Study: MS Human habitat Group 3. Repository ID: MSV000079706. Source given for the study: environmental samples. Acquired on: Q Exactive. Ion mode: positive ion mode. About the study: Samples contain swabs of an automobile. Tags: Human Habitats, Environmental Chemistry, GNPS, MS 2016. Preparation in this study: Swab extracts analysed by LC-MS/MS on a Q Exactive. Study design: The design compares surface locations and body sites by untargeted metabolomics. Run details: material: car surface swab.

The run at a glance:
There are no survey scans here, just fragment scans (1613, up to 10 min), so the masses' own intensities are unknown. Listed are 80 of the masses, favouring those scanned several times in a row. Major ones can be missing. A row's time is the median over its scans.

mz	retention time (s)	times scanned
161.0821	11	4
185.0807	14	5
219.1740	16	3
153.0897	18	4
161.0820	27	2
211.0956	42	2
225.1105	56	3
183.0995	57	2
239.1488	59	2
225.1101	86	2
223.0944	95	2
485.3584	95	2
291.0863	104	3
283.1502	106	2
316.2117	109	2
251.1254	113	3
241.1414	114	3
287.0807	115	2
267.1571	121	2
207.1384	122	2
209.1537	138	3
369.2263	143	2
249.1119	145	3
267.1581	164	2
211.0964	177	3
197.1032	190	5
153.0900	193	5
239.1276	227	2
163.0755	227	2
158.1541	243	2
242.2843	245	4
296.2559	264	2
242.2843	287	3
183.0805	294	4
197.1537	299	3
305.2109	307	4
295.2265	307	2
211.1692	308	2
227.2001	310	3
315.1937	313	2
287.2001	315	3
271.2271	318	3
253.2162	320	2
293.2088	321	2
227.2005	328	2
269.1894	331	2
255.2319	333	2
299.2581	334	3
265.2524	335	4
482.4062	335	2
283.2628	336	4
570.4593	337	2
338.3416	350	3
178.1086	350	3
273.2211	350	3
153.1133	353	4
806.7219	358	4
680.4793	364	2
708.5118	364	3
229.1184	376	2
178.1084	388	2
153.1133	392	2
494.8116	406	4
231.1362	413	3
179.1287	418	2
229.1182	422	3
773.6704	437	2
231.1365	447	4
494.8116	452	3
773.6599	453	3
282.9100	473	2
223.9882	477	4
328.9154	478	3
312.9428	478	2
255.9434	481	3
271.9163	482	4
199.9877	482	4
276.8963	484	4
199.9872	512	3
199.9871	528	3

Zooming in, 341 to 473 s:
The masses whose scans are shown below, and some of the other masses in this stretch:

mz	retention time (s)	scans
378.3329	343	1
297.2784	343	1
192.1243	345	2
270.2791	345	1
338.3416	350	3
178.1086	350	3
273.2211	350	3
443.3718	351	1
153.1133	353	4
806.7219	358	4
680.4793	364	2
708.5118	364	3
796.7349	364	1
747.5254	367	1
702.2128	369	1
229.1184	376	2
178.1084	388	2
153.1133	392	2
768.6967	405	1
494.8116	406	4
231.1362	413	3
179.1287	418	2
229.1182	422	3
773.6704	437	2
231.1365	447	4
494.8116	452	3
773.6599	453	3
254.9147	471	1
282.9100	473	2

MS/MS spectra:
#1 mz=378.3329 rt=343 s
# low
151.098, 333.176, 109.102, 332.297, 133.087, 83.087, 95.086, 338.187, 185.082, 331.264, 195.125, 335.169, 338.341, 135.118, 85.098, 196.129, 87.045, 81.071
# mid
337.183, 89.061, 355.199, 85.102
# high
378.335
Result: Ion formula probably C22H45NNaO2+. This ion alone may not settle the call.

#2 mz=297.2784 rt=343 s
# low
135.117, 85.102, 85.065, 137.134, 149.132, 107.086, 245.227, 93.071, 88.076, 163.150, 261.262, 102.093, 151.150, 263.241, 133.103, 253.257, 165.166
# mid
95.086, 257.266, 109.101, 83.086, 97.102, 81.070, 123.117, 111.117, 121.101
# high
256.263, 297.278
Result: C19H37O2+; most likely C19H36O2 as [M+H]+. No structure assigned.

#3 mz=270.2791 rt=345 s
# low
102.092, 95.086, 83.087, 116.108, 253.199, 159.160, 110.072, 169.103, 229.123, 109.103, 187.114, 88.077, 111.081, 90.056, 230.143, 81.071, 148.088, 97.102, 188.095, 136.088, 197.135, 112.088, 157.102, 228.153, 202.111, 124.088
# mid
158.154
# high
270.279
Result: C17H36NO+; most likely C17H35NO as [M+H]+. No structure assigned. (p = 0.86).
Possible structures for C17H35NO [M+H]+ (probability):
  N-octylnonanamide, CCCCCCCCNC(=O)CCCCCCCC, p=0.27
  7-methyl-N-octyloctanamide, CCCCCCCCNC(=O)CCCCCC(C)C, p=0.04
  not listed, p=0.69
Annotated peaks:
  m/z 81.071 C6H9+
  m/z 83.087 C6H11+
  m/z 88.077 C4H10NO+
  m/z 95.086 C7H11+
  m/z 97.102 C7H13+
  m/z 102.092 C5H12NO+
  m/z 111.081 C7H11O+
  m/z 158.154 C9H20NO+
  m/z 270.279 precursor

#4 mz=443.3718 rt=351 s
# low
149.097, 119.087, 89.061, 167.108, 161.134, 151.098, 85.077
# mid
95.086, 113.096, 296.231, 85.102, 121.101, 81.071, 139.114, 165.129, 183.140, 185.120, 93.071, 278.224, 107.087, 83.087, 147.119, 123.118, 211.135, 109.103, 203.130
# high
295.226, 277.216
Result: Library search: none. No confident formula. Low-mass fragments fit 121.101 C9H13+, 113.096 C7H13O+, 95.086 C7H11+, 85.102 C6H13+, 81.071 C6H9+.

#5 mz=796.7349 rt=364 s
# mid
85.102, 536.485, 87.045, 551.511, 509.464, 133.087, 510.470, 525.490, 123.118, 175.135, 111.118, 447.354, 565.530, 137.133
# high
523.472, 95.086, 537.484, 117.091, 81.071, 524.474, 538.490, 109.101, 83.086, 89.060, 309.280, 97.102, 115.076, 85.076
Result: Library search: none. No confident formula. Low-mass fragments fit 137.133 C10H17+, 117.091 C6H13O2+, 115.076 C6H11O2+, 109.101 C8H13+, 97.102 C7H13+, 95.086 C7H11+, 89.060 C4H9O2+, 85.076 C4H9N2+, 83.086 C6H11+, 81.071 C6H9+.

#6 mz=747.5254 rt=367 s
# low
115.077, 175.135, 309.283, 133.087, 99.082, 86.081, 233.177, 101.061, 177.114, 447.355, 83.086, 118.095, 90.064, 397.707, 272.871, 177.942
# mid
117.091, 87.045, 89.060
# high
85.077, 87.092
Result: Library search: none. No confident formula. Low-mass fragments fit 117.091 C6H13O2+, 89.060 C4H9O2+, 87.092 C4H11N2+, 87.045 C4H7O2+, 85.077 C4H9N2+.

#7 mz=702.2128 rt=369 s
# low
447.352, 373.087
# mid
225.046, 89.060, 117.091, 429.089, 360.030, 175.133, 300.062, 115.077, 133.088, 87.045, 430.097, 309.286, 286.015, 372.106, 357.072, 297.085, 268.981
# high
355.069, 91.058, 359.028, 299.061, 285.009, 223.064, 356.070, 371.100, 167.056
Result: Likely siloxane background ion. (p = 0.95)

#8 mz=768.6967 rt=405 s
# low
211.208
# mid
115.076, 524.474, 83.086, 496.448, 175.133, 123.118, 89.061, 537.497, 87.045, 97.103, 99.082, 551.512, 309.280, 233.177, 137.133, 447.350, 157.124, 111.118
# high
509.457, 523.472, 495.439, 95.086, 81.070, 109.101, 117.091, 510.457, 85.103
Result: Ion formula probably C47H92NO6+. The selected precursor is its M+2 isotope peak. (p = 0.50)

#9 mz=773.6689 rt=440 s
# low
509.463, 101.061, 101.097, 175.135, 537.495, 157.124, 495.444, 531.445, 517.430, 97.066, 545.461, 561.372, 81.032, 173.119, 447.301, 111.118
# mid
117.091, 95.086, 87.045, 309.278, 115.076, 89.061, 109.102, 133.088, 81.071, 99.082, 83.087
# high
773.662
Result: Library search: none. No confident formula. Low-mass fragments fit 117.091 C6H13O2+, 115.076 C6H11O2+, 95.086 C7H11+, 87.045 C4H7O2+.

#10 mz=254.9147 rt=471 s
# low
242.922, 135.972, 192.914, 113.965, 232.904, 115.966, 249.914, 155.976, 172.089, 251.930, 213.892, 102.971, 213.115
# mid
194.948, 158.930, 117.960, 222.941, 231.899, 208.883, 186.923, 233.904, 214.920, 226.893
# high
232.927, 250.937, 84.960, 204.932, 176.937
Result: Likely inorganic or metal-containing ion. (p = 0.80)

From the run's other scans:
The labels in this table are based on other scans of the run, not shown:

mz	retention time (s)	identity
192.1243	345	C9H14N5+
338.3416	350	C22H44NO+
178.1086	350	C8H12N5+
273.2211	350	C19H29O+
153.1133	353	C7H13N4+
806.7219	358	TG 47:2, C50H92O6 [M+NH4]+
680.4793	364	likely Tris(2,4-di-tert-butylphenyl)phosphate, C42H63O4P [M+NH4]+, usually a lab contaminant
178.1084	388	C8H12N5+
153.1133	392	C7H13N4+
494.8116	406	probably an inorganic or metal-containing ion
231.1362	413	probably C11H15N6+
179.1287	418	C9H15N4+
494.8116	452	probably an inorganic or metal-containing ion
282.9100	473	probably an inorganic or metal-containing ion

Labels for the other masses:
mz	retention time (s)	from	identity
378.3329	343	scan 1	tentatively C22H45NNaO2+
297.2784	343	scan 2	probably C19H36O2 [M+H]+
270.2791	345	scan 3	probably C17H35NO [M+H]+
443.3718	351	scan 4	unlabelled
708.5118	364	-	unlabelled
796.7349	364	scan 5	unlabelled
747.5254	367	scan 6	unlabelled
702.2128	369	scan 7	probably a siloxane background ion
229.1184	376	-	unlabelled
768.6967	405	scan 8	perhaps an isotope peak of C47H92NO6+
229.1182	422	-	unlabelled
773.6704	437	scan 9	unlabelled
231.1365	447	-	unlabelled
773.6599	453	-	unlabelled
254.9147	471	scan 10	probably an inorganic or metal-containing ion